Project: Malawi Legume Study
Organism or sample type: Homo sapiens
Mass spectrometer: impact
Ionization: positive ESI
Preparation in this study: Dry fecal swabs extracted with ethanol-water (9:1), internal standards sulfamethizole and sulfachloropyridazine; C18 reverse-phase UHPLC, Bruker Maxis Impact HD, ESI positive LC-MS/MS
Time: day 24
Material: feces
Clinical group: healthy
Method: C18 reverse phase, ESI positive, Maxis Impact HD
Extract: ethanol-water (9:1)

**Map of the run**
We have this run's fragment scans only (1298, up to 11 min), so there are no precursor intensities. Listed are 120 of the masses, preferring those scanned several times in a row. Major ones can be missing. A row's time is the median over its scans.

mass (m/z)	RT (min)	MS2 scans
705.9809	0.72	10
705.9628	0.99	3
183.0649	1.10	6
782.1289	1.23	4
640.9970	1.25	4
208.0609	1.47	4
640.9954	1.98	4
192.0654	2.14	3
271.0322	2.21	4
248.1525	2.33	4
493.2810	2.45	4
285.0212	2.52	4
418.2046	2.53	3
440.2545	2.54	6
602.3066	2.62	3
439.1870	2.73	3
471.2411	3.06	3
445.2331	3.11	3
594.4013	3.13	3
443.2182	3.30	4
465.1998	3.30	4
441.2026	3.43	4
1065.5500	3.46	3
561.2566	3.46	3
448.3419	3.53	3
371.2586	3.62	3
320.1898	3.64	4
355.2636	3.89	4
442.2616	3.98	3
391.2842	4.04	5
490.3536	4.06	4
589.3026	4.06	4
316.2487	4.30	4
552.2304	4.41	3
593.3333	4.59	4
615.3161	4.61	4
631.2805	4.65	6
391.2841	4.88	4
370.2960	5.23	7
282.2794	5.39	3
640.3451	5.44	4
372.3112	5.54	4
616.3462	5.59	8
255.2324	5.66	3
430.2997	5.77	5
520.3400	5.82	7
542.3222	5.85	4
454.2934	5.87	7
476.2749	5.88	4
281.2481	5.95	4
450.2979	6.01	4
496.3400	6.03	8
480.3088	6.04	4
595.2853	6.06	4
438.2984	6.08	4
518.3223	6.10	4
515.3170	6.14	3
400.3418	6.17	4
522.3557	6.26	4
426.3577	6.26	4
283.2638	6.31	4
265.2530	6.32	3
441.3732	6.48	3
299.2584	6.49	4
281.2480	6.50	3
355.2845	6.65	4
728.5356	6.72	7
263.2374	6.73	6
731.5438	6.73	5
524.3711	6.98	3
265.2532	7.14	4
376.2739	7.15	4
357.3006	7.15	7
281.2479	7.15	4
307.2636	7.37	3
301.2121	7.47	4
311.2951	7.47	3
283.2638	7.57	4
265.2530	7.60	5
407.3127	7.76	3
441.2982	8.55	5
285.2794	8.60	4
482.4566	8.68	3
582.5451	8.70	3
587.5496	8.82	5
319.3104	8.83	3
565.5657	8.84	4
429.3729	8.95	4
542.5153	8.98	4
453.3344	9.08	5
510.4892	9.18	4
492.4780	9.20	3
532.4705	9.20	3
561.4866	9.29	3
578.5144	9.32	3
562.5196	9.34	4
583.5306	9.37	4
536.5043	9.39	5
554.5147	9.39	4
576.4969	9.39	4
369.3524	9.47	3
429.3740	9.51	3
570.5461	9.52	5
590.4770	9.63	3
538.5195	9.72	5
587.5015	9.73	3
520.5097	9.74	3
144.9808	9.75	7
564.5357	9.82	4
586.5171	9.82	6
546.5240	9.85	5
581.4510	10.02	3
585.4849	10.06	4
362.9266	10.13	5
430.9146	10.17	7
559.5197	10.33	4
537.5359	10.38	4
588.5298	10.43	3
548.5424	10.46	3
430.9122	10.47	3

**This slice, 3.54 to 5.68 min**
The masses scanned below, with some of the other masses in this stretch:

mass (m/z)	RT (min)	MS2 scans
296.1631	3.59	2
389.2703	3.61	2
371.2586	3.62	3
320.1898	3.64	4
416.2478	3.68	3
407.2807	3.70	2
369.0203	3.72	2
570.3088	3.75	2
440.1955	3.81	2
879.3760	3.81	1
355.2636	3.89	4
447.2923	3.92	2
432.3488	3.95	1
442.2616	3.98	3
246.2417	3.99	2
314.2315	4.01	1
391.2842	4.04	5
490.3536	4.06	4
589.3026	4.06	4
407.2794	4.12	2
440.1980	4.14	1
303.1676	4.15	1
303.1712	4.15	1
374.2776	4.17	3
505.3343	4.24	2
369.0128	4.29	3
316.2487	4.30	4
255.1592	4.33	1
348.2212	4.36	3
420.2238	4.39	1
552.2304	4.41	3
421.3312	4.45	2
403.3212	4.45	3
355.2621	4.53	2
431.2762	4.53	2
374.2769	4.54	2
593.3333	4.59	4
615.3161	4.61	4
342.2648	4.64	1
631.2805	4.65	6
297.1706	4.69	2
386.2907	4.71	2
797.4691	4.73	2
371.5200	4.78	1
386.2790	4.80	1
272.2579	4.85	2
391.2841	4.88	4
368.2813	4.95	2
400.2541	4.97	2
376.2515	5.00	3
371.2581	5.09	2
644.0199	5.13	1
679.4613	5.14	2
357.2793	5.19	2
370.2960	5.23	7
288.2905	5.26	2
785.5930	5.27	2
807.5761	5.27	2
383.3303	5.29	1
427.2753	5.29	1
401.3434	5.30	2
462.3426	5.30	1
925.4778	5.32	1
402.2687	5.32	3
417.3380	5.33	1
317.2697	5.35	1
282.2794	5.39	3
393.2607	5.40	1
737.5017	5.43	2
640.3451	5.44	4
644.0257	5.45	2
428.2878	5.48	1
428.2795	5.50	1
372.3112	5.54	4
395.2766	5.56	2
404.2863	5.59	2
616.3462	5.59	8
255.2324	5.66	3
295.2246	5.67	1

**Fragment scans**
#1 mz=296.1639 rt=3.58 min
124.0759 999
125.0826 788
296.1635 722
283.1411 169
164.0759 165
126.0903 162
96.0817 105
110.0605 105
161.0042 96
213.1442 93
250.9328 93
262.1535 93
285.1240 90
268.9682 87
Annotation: Ion C19H22NO2+, likely [M+H]+ of C19H21NO2; structure open. A better scan would help confirm this.
Peaks:
  296.1635 precursor
  126.0903 C7H12NO+ (loss of C12H10O)
  124.0759 C7H10NO+ (loss of C12H12O)
  110.0605 C6H8NO+ (loss of C13H14O)

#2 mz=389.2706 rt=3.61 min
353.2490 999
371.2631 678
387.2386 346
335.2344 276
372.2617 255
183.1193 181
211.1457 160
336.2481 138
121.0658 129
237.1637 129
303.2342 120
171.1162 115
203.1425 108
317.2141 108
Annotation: Ion formula C24H37O4+; adduct and structure open. A better scan would help confirm this.

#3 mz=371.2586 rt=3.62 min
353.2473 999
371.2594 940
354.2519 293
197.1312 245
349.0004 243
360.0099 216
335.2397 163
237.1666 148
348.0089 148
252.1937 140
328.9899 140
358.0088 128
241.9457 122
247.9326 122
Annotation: Ion formula C24H35O3+; adduct and structure open.

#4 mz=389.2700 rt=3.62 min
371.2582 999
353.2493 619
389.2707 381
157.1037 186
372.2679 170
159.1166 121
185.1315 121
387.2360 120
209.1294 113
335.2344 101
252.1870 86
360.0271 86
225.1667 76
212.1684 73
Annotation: Tentative composition C24H37O4+.

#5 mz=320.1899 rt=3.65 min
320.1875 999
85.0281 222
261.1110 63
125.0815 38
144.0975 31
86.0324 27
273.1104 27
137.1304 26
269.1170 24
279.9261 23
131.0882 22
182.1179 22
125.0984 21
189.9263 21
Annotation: Fragments with one fitting formula: 125.0815 C5H9N4+, 85.0281 C4H5O2+.

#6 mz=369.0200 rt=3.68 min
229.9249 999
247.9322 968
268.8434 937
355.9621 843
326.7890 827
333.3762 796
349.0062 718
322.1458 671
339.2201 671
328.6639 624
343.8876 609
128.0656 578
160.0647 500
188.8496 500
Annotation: Reads as inorganic or metal-containing ion.

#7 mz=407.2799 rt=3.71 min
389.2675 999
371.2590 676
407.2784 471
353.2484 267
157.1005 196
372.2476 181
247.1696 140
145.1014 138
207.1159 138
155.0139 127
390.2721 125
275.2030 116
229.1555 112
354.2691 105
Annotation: Ion formula C24H39O5+; adduct and structure open.

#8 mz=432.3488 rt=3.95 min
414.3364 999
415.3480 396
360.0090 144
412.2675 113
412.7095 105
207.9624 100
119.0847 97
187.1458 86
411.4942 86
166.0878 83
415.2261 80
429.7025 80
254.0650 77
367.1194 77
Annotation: Ion formula C27H46NO3+; adduct and structure open. A better scan would help confirm this.
Peaks:
  414.3364 C27H44NO2+ (loss of H2O)
  119.0847 C9H11+

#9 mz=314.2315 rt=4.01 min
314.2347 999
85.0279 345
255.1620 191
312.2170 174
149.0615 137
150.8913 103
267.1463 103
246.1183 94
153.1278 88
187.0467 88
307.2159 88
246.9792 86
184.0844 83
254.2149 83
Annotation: Fragments with one fitting formula: 85.0279 C4H5O2+.

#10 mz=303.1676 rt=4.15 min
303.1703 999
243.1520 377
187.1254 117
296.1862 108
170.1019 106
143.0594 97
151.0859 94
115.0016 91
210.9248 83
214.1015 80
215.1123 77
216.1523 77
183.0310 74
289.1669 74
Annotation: Fragments with one fitting formula: 151.0859 C8H11N2O+.

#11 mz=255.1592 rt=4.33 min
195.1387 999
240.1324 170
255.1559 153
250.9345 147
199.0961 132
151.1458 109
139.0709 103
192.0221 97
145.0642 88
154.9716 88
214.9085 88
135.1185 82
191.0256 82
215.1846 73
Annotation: Tentative composition C14H23O4+.

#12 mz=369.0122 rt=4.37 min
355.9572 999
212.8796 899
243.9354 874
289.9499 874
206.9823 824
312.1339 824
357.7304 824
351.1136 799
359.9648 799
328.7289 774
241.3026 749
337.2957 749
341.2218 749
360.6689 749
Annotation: Reads as inorganic or metal-containing ion.

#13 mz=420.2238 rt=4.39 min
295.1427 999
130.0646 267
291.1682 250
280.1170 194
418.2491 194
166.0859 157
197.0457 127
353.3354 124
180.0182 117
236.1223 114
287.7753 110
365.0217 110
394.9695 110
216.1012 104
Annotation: Fragments with one fitting formula: 130.0646 C9H8N+.

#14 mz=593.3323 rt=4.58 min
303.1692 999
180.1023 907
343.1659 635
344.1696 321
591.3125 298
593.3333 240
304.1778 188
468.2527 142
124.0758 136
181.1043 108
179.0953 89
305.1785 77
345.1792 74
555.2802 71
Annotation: Ion C33H45N4O6+, likely [M+H]+ of C33H44N4O6; structure open.
Peaks:
  593.3333 precursor
  468.2527 C31H34NO3+
  344.1696 C14H24N4O6+•
  343.1659 C19H23N2O4+
  304.1778 C17H24N2O3+•
  303.1692 C17H23N2O3+
  180.1023 C10H14NO2+
  124.0758 C7H10NO+
Ranked candidates for C33H44N4O6 [M+H]+:
  Urobilinogen, CCC1=C(C)C(Cc2[nH]c(Cc3[nH]c(CC4NC(=O)C(C)=C4CC)c(C)c3CCC(=O)O)c(CCC(=O)O)c2C)NC1=O 0.47
  CCC1=C(C)C(Cc2[nH]c(Cc3[nH]c(CC4NC(=O)C(CC)=C4C)c(C)c3CCC(=O)O)c(CCC(=O)O)c2C)NC1=O 0.14
  other 0.39

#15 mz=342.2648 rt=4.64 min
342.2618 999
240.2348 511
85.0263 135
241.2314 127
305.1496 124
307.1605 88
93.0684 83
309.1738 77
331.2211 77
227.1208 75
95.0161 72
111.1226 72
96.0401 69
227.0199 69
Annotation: Tentative composition C19H36NO4+. A better scan would help confirm this.

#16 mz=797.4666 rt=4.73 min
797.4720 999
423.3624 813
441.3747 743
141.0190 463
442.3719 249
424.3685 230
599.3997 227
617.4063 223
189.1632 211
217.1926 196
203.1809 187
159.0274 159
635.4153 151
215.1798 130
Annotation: Not annotated.

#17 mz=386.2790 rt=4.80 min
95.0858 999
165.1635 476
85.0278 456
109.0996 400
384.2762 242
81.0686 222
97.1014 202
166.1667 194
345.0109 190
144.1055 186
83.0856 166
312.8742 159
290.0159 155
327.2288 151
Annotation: Fragments with one fitting formula: 165.1635 C12H21+, 97.1014 C7H13+, 95.0858 C7H11+, 85.0278 C4H5O2+, 83.0856 C6H11+.

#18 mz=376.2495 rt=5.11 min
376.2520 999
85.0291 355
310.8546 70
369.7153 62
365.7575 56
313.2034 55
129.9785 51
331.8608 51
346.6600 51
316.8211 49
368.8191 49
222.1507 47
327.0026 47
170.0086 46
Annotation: Fragments with one fitting formula: 170.0086 C6H4NO5+.

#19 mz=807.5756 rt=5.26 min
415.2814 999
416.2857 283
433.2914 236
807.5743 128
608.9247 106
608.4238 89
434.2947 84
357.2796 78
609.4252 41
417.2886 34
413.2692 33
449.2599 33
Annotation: Ion formula C48H80NaO8+; adduct and structure open.
Peaks:
  807.5743 precursor
  433.2914 C24H42NaO5+
  415.2814 C24H40NaO4+

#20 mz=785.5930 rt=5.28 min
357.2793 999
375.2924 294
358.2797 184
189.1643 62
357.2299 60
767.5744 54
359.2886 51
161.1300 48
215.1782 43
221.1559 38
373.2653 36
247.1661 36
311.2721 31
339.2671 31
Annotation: Ion C48H81O8+, likely [M+H]+ of C48H80O8; structure open.
Peaks:
  357.2793 C24H37O2+
  215.1782 C16H23+
  189.1643 C14H21+

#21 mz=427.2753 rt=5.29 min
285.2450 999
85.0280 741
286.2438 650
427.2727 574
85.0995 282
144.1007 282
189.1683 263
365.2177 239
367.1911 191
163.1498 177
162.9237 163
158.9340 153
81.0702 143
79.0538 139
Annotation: Fragments with one fitting formula: 85.0280 C4H5O2+, 81.0702 C6H9+, 79.0538 C6H7+.

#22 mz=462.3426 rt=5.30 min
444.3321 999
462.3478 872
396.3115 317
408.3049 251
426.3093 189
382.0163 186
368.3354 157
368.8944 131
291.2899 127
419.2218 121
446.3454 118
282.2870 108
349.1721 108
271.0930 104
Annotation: Mass differences fit H2O to 444.3321. Candidate ion formulas, none certain: C24H48NO7+ 0.53. The first would be C24H47NO7 as [M+H]+. Under C24H48NO7+: fragments: 444.3321 C24H46NO6+, 396.3115 C23H42NO4+.

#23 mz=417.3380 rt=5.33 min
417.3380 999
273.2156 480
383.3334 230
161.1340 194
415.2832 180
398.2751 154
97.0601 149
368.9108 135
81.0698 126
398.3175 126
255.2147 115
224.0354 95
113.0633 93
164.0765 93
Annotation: Tentative composition C27H45O3+. A better scan would help confirm this.

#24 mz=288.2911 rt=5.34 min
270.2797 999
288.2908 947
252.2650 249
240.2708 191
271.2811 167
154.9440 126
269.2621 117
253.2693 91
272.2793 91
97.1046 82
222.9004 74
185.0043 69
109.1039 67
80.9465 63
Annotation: Ion C17H38NO2+, likely [M+H]+ of C17H37NO2; structure open. A better scan would help confirm this.
Peaks:
  288.2908 precursor
  270.2797 C17H36NO+ (loss of H2O)

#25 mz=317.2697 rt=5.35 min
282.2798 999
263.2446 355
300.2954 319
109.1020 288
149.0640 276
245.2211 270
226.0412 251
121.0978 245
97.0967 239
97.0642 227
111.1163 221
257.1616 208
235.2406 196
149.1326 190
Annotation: Fragments with one fitting formula: 111.1163 C8H15+, 97.0642 C6H9O+.

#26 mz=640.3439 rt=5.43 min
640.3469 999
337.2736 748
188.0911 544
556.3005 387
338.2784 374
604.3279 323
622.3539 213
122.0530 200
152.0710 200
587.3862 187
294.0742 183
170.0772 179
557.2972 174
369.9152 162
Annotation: Ion formula C29H55NO12P+; adduct and structure open. A better scan would help confirm this.

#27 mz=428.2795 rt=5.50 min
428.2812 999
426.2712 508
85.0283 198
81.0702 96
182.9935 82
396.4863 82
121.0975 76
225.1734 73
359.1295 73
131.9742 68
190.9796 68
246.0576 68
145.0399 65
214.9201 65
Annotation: Fragments with one fitting formula: 121.0975 C4H13N2O2+, 85.0283 C4H5O2+, 81.0702 C6H9+.

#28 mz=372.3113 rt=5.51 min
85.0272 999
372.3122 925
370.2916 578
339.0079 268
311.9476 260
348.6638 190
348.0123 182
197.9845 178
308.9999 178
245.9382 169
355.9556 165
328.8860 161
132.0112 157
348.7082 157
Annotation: Tentative composition C21H42NO4+. Much of the strong signal is not assigned to this ion.

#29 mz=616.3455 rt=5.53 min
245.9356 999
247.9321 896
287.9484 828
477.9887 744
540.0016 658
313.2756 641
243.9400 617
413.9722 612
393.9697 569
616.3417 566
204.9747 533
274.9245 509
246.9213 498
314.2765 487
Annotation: Ion formula C27H55NO12P+; adduct and structure open. A better scan would help confirm this. Much of the strong signal is not assigned to this ion.

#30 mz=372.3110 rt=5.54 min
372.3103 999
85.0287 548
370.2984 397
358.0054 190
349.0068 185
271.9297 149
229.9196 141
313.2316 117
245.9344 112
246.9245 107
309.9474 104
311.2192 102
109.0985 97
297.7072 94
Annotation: Tentative composition C21H42NO4+.

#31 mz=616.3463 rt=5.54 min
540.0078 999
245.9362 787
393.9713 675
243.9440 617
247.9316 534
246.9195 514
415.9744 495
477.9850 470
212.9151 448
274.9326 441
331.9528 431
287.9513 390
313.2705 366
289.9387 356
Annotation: Ion formula C27H55NO12P+; adduct and structure open. A better scan would help confirm this. Much of the strong signal is not assigned to this ion.

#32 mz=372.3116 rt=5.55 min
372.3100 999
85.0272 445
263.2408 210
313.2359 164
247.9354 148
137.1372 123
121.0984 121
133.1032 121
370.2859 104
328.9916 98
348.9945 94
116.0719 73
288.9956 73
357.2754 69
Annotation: Ion formula C21H42NO4+; adduct and structure open. A better scan would help confirm this.

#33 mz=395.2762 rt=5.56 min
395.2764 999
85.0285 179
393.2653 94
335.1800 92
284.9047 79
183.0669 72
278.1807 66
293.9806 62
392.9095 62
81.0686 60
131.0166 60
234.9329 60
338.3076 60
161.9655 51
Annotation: Tentative composition C21H40NaO5+. Another ion of the same compound would help confirm this.

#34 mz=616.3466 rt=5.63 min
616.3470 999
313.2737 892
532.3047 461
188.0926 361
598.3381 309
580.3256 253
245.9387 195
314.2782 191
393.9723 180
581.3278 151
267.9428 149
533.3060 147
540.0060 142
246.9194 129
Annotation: Tentative composition C27H55NO12P+. A better scan would help confirm this.

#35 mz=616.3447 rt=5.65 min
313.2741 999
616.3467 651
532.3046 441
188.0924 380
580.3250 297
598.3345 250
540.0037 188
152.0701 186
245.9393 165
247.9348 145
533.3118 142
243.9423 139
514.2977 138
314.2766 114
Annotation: Ion C27H55NO12P+, likely [M+H]+ of C27H54NO12P; structure open.
Peaks:
  616.3467 precursor
  598.3345 C27H53NO11P+ (loss of H2O)
  580.3250 C27H51NO10P+ (loss of 2 H2O)
  533.3118 C26H48NO8P+•
  313.2741 C19H37O3+
  188.0924 C8H14NO4+
  152.0701 C8H10NO2+
Ranked candidates for C27H54NO12P [M+H]+:
  CCCCCCCCCCCCCCCC(=O)OCC(O)COP(=O)(O)OCCNCC1(O)OCC(O)C(O)C1O 0.33
  CCCCCCCCCCCCCCCC(=O)OC(CO)COP(=O)(O)OCCNCC1(O)OCC(O)C(O)C1O 0.21
  other 0.46

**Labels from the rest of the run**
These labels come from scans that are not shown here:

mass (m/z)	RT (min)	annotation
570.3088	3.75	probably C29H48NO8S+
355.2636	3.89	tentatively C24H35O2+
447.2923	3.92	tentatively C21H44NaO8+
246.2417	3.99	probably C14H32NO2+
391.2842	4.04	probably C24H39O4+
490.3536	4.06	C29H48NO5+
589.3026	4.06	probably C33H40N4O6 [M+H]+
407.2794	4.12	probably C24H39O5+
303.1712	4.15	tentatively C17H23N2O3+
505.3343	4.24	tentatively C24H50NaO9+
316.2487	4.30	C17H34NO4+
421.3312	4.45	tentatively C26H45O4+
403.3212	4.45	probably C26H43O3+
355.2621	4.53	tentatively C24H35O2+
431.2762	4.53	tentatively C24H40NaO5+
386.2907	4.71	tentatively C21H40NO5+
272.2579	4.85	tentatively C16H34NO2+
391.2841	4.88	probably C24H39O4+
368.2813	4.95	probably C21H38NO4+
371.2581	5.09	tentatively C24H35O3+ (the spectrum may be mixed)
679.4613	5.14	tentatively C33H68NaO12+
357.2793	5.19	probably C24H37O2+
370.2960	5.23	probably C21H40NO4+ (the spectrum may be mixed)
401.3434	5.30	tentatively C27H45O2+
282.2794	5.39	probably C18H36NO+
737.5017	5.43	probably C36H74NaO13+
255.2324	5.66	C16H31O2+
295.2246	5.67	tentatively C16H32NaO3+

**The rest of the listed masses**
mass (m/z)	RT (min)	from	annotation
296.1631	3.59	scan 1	probably C19H21NO2 [M+H]+
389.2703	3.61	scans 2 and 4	probably C24H37O4+
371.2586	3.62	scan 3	probably C24H35O3+
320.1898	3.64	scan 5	unknown
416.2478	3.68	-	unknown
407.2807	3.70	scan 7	probably C24H39O5+
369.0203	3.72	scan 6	probably an inorganic or metal-containing ion
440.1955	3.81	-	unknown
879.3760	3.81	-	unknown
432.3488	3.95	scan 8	probably C27H46NO3+
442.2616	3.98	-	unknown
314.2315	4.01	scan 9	unknown
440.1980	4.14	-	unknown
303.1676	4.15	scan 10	unknown
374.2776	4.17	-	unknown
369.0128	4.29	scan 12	probably an inorganic or metal-containing ion
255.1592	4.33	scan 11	tentatively C14H23O4+
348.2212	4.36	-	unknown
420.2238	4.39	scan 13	unknown
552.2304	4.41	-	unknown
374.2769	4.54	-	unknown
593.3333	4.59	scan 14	probably C33H44N4O6 [M+H]+
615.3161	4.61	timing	probably [M+Na]+ of the molecule that gives 593.3333 (C33H44N4O6)
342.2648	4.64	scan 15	tentatively C19H36NO4+
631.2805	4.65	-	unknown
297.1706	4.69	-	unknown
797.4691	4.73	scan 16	unknown
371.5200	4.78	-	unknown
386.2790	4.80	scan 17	unknown
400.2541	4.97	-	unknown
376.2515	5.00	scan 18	unknown
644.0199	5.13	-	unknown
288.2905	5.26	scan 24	probably C17H37NO2 [M+H]+
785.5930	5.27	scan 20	probably C48H80O8 [M+H]+
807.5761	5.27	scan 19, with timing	probably [M+Na]+ of the molecule that gives 785.5930 (C48H80O8)
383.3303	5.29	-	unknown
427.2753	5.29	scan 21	unknown
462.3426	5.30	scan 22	unknown
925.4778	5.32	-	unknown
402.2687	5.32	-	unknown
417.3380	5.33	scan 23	tentatively C27H45O3+
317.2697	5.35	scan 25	unknown
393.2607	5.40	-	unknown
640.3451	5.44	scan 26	probably C29H55NO12P+
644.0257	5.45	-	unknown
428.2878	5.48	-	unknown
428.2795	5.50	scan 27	unknown
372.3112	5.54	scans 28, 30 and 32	tentatively C21H42NO4+ (the spectrum may be mixed)
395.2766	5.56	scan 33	tentatively C21H40NaO5+
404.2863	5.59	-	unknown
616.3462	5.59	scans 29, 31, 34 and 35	probably C27H54NO12P [M+H]+

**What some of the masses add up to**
- At 4.59 min, 2 masses probably come from one molecule, C33H44N4O6: 593.3333 [M+H]+ and 615.3161 [M+Na]+.
- At 5.27 min, 2 masses probably come from one molecule, C48H80O8: 785.5930 [M+H]+ and 807.5761 [M+Na]+.